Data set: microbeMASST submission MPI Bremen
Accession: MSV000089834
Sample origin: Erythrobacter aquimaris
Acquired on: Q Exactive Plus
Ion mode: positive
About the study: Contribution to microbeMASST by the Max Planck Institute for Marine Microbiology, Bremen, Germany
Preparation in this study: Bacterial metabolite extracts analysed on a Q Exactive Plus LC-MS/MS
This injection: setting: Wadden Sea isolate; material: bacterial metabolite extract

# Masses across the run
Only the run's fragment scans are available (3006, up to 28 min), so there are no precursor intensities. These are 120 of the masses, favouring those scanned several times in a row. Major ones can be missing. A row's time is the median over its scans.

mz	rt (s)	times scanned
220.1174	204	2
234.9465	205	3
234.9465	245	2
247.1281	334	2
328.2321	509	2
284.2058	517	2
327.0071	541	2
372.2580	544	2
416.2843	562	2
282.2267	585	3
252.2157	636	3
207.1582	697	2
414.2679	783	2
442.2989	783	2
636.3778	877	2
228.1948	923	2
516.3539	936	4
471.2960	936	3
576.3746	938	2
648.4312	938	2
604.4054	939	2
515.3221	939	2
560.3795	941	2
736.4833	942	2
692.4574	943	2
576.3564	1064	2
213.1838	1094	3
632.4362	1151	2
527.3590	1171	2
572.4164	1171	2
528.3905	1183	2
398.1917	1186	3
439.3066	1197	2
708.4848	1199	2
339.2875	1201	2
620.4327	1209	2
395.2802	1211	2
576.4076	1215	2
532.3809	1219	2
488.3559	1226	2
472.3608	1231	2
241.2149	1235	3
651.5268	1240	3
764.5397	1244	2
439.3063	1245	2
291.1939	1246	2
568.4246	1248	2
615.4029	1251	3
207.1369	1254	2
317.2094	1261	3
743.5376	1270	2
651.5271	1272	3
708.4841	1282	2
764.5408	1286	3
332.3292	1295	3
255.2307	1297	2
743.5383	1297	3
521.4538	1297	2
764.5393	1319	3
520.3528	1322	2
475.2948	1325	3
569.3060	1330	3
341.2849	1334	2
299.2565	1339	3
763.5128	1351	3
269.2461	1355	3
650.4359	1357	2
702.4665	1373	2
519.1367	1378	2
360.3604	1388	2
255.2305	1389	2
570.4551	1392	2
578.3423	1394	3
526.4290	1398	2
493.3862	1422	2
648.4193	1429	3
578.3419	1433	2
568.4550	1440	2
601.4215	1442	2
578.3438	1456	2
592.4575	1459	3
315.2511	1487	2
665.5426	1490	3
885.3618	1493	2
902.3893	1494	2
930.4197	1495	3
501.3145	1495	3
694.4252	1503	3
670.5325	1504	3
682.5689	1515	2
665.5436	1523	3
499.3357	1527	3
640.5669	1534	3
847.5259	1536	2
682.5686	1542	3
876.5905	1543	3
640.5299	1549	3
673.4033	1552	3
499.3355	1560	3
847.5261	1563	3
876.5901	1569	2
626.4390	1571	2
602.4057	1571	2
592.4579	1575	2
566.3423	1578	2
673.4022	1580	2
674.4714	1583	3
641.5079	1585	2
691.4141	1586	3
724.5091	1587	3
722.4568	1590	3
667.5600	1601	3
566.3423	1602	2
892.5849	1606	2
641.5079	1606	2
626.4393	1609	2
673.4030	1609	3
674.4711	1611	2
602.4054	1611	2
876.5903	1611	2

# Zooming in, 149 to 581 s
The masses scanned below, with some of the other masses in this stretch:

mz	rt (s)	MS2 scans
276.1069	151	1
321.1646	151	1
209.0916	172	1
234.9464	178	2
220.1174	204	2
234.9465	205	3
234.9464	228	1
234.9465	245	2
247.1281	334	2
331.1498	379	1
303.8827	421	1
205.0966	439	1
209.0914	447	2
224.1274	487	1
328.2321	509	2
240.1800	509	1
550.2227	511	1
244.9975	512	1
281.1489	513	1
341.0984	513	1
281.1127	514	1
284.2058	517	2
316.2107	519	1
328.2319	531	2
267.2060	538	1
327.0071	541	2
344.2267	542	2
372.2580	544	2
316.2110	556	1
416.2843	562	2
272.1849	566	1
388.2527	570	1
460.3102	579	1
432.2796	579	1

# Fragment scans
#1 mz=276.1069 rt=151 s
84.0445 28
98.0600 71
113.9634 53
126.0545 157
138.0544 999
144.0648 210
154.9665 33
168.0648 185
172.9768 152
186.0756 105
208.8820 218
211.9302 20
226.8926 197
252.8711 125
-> [M+H-H2O]+ of C11H19NO8, probably N-Acetylmuramic Acid, CC(=O)NC1C(O)OC(CO)C(O)C1OC(C)C(=O)O. Estimated probability 0.74. Likely class: Organooxygen compounds.
Peak formulas, by exact mass:
  98.0600 C5H8NO+ loss of C6H10O6
  126.0545 C6H8NO2+ loss of C5H10O5
  138.0544 C7H8NO2+ loss of C4H10O5
  144.0648 C6H10NO3+ loss of C5H8O4
  168.0648 C8H10NO3+ loss of C3H8O4
  186.0756 C8H12NO4+ loss of C3H6O3
Possible structures (probability):
  N-Acetylmuramic Acid, CC(=O)NC1C(O)OC(CO)C(O)C1OC(C)C(=O)O as [M+H-H2O]+ 0.74
  CC(O)=NC1C2OCC(O2)C(O)C1OC(C)C(=O)O as [M+H]+ 0.13
  other 0.13

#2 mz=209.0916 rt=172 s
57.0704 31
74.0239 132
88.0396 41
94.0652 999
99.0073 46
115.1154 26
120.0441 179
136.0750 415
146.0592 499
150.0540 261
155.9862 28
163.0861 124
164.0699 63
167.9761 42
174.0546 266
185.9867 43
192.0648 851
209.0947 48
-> Kynurenine, C10H12N2O3, [M+H]+, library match (level 2). SMILES Nc1ccccc1C(=O)CC(N)C(=O)O.
Peak formulas, by exact mass:
  74.0239 C2H4NO2+ loss of C8H9NO
  88.0396 C3H6NO2+ loss of C7H7NO
  94.0652 C6H8N+ from *c1ccccc1N
  99.0073 C4H3O3+ loss of C6H10N2
  120.0441 C7H6NO+ from *C(=O)c1ccccc1N
  136.0750 C8H10NO+ from *CC(=O)c1ccccc1N
  146.0592 C9H8NO+ loss of CH5NO2
  150.0540 C8H8NO2+ loss of C2H5NO
  163.0861 C9H11N2O+ loss of CH2O2
  164.0699 C9H10NO2+ loss of CH3NO
  174.0546 C10H8NO2+ loss of H2O + NH3
  192.0648 C10H10NO3+ loss of NH3

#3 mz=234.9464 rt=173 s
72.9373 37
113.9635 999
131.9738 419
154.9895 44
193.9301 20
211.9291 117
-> Likely inorganic or metal-containing ion. Estimated probability 0.80.

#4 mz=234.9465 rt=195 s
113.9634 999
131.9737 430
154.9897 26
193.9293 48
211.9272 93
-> Likely inorganic or metal-containing ion. Estimated probability 0.80.

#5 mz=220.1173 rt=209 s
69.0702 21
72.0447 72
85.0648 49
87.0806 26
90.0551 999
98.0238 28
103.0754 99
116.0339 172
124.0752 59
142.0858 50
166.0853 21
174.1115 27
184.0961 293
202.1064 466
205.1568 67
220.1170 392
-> Neutral formula C9H17NO5 ([M+H]+); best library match pantothenic acid, SMILES CC(C)(CO)C(O)C(=O)NCCC(=O)O.
Peak formulas, by exact mass:
  69.0702 C5H9+ loss of C4H9NO5
  72.0447 C3H6NO+ loss of C6H12O4
  85.0648 C5H9O+ loss of C4H9NO4
  87.0806 C5H11O+ loss of C4H7NO4
  90.0551 C3H8NO2+ loss of C6H10O3
  98.0238 C4H4NO2+
  103.0754 C5H11O2+ from *C(O)C(C)(C)CO
  116.0339 C4H6NO3+ from *C(=O)NCCC(=O)O
  124.0752 C7H10NO+
  142.0858 C7H12NO2+ loss of C2H6O3
  166.0853 C9H12NO2+ loss of 3 H2O
  174.1115 C8H16NO3+ loss of CH2O2
  184.0961 C9H14NO3+ loss of 2 H2O
  202.1064 C9H16NO4+ loss of H2O
  220.1170 precursor

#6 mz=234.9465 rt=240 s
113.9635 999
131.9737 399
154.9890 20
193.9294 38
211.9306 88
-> Likely inorganic or metal-containing ion. Estimated probability 0.80.

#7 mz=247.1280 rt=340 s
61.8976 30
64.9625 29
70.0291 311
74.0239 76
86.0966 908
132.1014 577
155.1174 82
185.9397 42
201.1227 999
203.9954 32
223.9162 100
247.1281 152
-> Ion C10H19N2O5+, likely [M+H]+ of C10H18N2O5; structure open. Estimated probability 0.99.
Peak formulas, by exact mass:
  70.0291 C3H4NO+ loss of C7H15NO4
  74.0239 C2H4NO2+ loss of C8H15NO3
  86.0966 C5H12N+ loss of C5H7NO5
  132.1014 C6H14NO2+ loss of C4H5NO3
  155.1174 C8H15N2O+ loss of C2H4O4
  201.1227 C9H17N2O3+ loss of CH2O2
  247.1281 precursor
Possible structures for C10H18N2O5 [M+H]+ (probability):
  beta-Aspartylleucine, CC(C)CC(NC(=O)CC(N)C(=O)O)C(=O)O 0.25
  Asp-Ile, CCC(C)C(NC(=O)C(N)CC(=O)O)C(=O)O 0.03
  other 0.72

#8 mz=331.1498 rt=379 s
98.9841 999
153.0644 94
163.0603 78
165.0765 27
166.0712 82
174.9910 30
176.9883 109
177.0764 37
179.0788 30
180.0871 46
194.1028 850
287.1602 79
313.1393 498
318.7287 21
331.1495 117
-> Tentative composition C15H19N6O3+. Estimated probability 0.51.
Peak formulas, by exact mass:
  163.0603 C7H7N4O+ loss of C8H12N2O2
  166.0712 C6H8N5O+ loss of C9H11NO2
  180.0871 C7H10N5O+ loss of C8H9NO2
  194.1028 C8H12N5O+ loss of C7H7NO2
  287.1602 C14H19N6O+ loss of CO2
  313.1393 C15H17N6O2+ loss of H2O
  331.1495 precursor
Possible structures for C15H18N6O3 [M+H]+ (probability):
  CN1c2c(nc(N)[nH]c2=O)NCC1CNc1ccc(C(=O)O)cc1 0.34
  Nc1nc2c(c(=O)[nH]1)NC(CCNc1ccc(C(=O)O)cc1)CN2 0.12
  other 0.54

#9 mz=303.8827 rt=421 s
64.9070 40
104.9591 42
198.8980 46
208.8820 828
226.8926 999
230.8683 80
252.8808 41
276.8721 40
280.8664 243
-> Likely inorganic or metal-containing ion. Estimated probability 0.80.

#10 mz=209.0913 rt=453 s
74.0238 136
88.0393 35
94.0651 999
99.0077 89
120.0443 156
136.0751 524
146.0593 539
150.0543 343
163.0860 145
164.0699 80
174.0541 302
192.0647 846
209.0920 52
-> [M+H]+ of Kynurenine (C10H12N2O3); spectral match. Nc1ccccc1C(=O)CC(N)C(=O)O No standard was run, so an isomer is possible.
Peak formulas, by exact mass:
  74.0238 C2H4NO2+ loss of C8H9NO
  88.0393 C3H6NO2+ loss of C7H7NO
  94.0651 C6H8N+ from *c1ccccc1N
  99.0077 C4H3O3+ loss of C6H10N2
  120.0443 C7H6NO+ from *C(=O)c1ccccc1N
  136.0751 C8H10NO+ from *CC(=O)c1ccccc1N
  146.0593 C9H8NO+ loss of CH5NO2
  150.0543 C8H8NO2+ loss of C2H5NO
  163.0860 C9H11N2O+ loss of CH2O2
  164.0699 C9H10NO2+ loss of CH3NO
  174.0541 C10H8NO2+ loss of H2O + NH3
  192.0647 C10H10NO3+ loss of NH3
  209.0920 precursor

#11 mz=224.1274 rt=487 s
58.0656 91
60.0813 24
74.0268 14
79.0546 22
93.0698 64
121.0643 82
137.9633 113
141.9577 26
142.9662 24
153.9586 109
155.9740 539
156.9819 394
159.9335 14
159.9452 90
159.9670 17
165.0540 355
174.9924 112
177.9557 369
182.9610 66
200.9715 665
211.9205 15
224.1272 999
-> Tentative composition C12H18NO3+. A better scan would help confirm this. Much of the strong signal is not assigned to this ion.

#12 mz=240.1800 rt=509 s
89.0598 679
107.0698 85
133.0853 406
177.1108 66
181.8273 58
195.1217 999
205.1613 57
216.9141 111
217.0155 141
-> Ion C10H26NO5+, likely [M+NH4]+ of C10H22O5; structure open. Estimated probability 0.94. Likely class: Organooxygen compounds.
Peak formulas, by exact mass:
  89.0598 C4H9O2+
  107.0698 C4H11O3+ loss of C6H15NO2
  195.1217 C8H19O5+ loss of C2H7N
Possible structures for C10H22O5 [M+NH4]+ (probability):
  3,6,9,12-Tetraoxatetradecan-1-ol, CCOCCOCCOCCOCCO 0.58
  other 0.42

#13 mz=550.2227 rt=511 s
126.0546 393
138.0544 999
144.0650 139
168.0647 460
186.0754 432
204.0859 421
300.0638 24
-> Ion formula C22H36N3O13+; adduct and structure open. Estimated probability 1.00.
Peak formulas, by exact mass:
  126.0546 C6H8NO2+
  138.0544 C7H8NO2+
  144.0650 C6H10NO3+
  168.0647 C8H10NO3+
  186.0754 C8H12NO4+
  204.0859 C8H14NO5+

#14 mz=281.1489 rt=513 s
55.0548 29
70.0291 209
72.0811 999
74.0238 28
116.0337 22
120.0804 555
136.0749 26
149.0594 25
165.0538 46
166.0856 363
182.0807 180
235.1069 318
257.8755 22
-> Likely Val-Tyr, CC(C)C(N)C(=O)NC(Cc1ccc(O)cc1)C(=O)O or a close isomer (C14H20N2O4, [M+H]+). Estimated probability 0.87.
Peak formulas, by exact mass:
  70.0291 C3H4NO+
  72.0811 C4H10N+
  120.0804 C8H10N+ loss of C6H11NO4
  165.0538 C9H9O3+ loss of C5H12N2O
  166.0856 C9H12NO2+ loss of C5H9NO2
  182.0807 C9H12NO3+ loss of C5H9NO
  235.1069 C12H15N2O3+ loss of C2H6O
Possible structures for C14H20N2O4 [M+H]+ (probability):
  Val-Tyr, CC(C)C(N)C(=O)NC(Cc1ccc(O)cc1)C(=O)O 0.47
  other 0.53

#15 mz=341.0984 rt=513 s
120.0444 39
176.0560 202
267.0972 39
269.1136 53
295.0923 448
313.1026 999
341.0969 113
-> Tentatively Nc1nc2ncc(CN(C=O)c3ccc(C(=O)O)cc3)nc2c(=O)[nH]1 (C15H12N6O4, [M+H]+). Estimated probability 0.56.
Peak formulas, by exact mass:
  176.0560 C7H6N5O+ loss of C8H7NO3
  269.1136 C13H13N6O+ loss of C2O3
  295.0923 C14H11N6O2+ loss of CH2O2
  313.1026 C14H13N6O3+ loss of CO
  341.0969 precursor
Possible structures for C15H12N6O4 [M+H]+ (probability):
  Nc1nc2ncc(CN(C=O)c3ccc(C(=O)O)cc3)nc2c(=O)[nH]1 0.56
  Nc1nc2ncc(CNc3ccc(C(=O)C(=O)O)cc3)nc2c(=O)[nH]1 0.05
  other 0.39

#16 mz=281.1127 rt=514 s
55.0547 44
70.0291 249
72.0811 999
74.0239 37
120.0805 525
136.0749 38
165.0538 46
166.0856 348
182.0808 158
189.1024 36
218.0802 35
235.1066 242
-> Likely Asp-Phe, NC(CC(=O)O)C(=O)NC(Cc1ccccc1)C(=O)O or a close isomer (C13H16N2O5, [M+H]+). Estimated probability 0.82. Likely class: Carboxylic acids and derivatives.
Peak formulas, by exact mass:
  55.0547 C4H7+
  70.0291 C3H4NO+
  72.0811 C4H10N+
  120.0805 C8H10N+ loss of C5H7NO5
  165.0538 C9H9O3+ loss of C4H8N2O2
  166.0856 C9H12NO2+ loss of C4H5NO3
  182.0808 C9H12NO3+ loss of C4H5NO2
  235.1066 C12H15N2O3+ loss of CH2O2

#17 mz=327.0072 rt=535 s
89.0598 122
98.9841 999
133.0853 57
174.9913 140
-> Ion formula C9H19Cl3O4P+; adduct and structure open.

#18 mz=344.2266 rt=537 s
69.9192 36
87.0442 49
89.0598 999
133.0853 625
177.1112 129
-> Best structure, with high confidence: heptaethylene glycol, OCCOCCOCCOCCOCCOCCOCCO (C14H30O8, [M+NH4]+). Estimated probability 0.94.
Peak formulas, by exact mass:
  87.0442 C4H7O2+
  89.0598 C4H9O2+ from *CCOCCO
  133.0853 C6H13O3+ from *CCOCCOCCO
  177.1112 C8H17O4+ from *CCOCCOCCOCCO
Possible structures for C14H30O8 [M+NH4]+ (probability):
  heptaethylene glycol, OCCOCCOCCOCCOCCOCCOCCO 0.94
  other 0.06

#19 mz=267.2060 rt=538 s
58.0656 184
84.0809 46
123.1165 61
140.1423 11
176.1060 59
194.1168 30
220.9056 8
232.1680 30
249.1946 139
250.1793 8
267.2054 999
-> Tentative composition C15H27N2O2+. Estimated probability 0.74.
Peak formulas, by exact mass:
  58.0656 C3H8N+
  84.0809 C5H10N+ loss of C10H17NO2
  123.1165 C9H15+ loss of C6H12N2O2
  140.1423 C9H18N+ loss of C6H9NO2
  194.1168 C11H16NO2+ loss of C4H11N
  249.1946 C15H25N2O+ loss of H2O
  250.1793 C15H24NO2+ loss of NH3
  267.2054 precursor

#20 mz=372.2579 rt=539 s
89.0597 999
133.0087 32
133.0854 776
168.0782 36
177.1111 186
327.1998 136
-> Ion C16H38NO8+, likely [M+NH4]+ of C16H34O8; structure open. Estimated probability 0.98.
Peak formulas, by exact mass:
  89.0597 C4H9O2+
  133.0854 C6H13O3+
  177.1111 C8H17O4+
  327.1998 C14H31O8+ loss of C2H7N

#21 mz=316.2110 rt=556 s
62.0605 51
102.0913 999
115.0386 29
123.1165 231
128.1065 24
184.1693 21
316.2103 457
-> Ion C16H30NO5+, likely [M+H]+ of C16H29NO5; structure open. Estimated probability 0.90. Likely class: Fatty Acyls.
Peak formulas, by exact mass:
  62.0605 C2H8NO+
  102.0913 C5H12NO+
  123.1165 C9H15+ loss of C7H15NO5
  316.2103 precursor
Possible structures for C16H29NO5 [M+H]+ (probability):
  COC(=O)CCC(=O)OCCN1C(C)(C)CC(O)CC1(C)C 0.11
  CC1(C)CC(OC(=O)CCCC(=O)O)CC(C)(C)N1CCO (in silico) 0.03
  COC(=O)CCC(=O)OC1CC(C)(C)N(CCO)C(C)(C)C1 (in silico) 0.03
  other 0.83

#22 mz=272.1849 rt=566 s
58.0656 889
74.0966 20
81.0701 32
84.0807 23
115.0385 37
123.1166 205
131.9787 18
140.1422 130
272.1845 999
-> Ion C14H26NO4+, likely [M+H]+ of C14H25NO4; structure open. Estimated probability 0.98.
Peak formulas, by exact mass:
  58.0656 C3H8N+
  115.0385 C5H7O3+ loss of C9H19NO
  123.1166 C9H15+ loss of C5H11NO4
  140.1422 C9H18N+ loss of C5H8O4
  272.1845 precursor
Possible structures for C14H25NO4 [M+H]+ (probability):
  COC(=O)CCC(=O)OC1CC(C)(C)NC(C)(C)C1 0.25
  CC1(C)CC(OC(=O)CCCC(=O)O)CC(C)(C)N1 0.23
  CC(CC(=O)OC1CC(C)(C)NC(C)(C)C1)C(=O)O 0.04
  other 0.48

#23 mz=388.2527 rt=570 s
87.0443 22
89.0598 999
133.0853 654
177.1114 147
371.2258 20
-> Best structure, with high confidence: Octaethylene glycol, OCCOCCOCCOCCOCCOCCOCCOCCO (C16H34O9, [M+NH4]+). Estimated probability 0.91.
Peak formulas, by exact mass:
  89.0598 C4H9O2+ from *CCOCCO
  133.0853 C6H13O3+ from *CCOCCOCCO
  177.1114 C8H17O4+ from *CCOCCOCCOCCO
Possible structures for C16H34O9 [M+NH4]+ (probability):
  Octaethylene glycol, OCCOCCOCCOCCOCCOCCOCCOCCO 0.91
  other 0.09

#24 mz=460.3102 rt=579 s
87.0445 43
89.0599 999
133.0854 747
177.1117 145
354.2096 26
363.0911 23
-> Ion C20H46NO10+, likely [M+NH4]+ of C20H42O10; structure open. Estimated probability 0.98.
Peak formulas, by exact mass:
  87.0445 C4H7O2+
  89.0599 C4H9O2+
  133.0854 C6H13O3+
  177.1117 C8H17O4+
Possible structures for C20H42O10 [M+NH4]+ (probability):
  OCCOCCOCCOCCOCCCCOCCOCCOCCOCCO 0.48
  PEG-10EO, CCOCCOCCOCCOCCOCCOCCOCCOCCOCCO 0.08
  other 0.44

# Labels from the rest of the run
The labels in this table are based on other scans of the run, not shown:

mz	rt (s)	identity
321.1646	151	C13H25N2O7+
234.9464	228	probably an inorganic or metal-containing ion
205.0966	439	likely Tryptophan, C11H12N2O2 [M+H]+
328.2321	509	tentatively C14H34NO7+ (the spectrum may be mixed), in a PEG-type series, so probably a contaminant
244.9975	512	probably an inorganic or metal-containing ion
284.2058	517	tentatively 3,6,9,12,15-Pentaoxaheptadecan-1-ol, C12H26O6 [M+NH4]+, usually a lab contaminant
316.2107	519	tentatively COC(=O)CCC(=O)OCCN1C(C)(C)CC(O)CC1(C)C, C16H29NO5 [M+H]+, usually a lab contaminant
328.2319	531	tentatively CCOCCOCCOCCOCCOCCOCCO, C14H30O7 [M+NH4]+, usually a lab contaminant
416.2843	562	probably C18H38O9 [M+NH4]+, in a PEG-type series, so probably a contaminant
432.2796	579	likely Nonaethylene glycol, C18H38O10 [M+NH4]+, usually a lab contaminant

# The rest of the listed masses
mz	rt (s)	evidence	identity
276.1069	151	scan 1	likely N-Acetylmuramic Acid, C11H19NO8 [M+H-H2O]+
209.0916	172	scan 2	putatively Kynurenine, C10H12N2O3 [M+H]+
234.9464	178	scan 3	probably an inorganic or metal-containing ion
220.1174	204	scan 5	putatively pantothenic acid, C9H17NO5 [M+H]+
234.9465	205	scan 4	probably an inorganic or metal-containing ion
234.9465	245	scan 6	probably an inorganic or metal-containing ion
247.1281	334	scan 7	probably C10H18N2O5 [M+H]+
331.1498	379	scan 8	tentatively C15H19N6O3+
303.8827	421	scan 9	probably an inorganic or metal-containing ion
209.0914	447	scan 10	putatively Kynurenine, C10H12N2O3 [M+H]+
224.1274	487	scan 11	tentatively C12H18NO3+ (the spectrum may be mixed)
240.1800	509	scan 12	probably C10H22O5 [M+NH4]+, in a PEG-type series, so probably a contaminant
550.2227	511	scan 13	C22H36N3O13+
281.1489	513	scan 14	likely Val-Tyr or an isomer, C14H20N2O4 [M+H]+
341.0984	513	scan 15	tentatively Nc1nc2ncc(CN(C=O)c3ccc(C(=O)O)cc3)nc2c(=O)[nH]1, C15H12N6O4 [M+H]+
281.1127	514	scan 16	likely Asp-Phe or an isomer, C13H16N2O5 [M+H]+
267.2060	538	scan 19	tentatively C15H27N2O2+
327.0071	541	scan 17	probably C9H19Cl3O4P+
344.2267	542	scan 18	heptaethylene glycol, C14H30O8 [M+NH4]+, usually a lab contaminant
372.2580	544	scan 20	probably C16H34O8 [M+NH4]+, in a PEG-type series, so probably a contaminant
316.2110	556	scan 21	probably C16H29NO5 [M+H]+
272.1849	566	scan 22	probably C14H25NO4 [M+H]+
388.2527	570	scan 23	Octaethylene glycol, C16H34O9 [M+NH4]+, usually a lab contaminant
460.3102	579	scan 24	probably C20H42O10 [M+NH4]+, in a PEG-type series, so probably a contaminant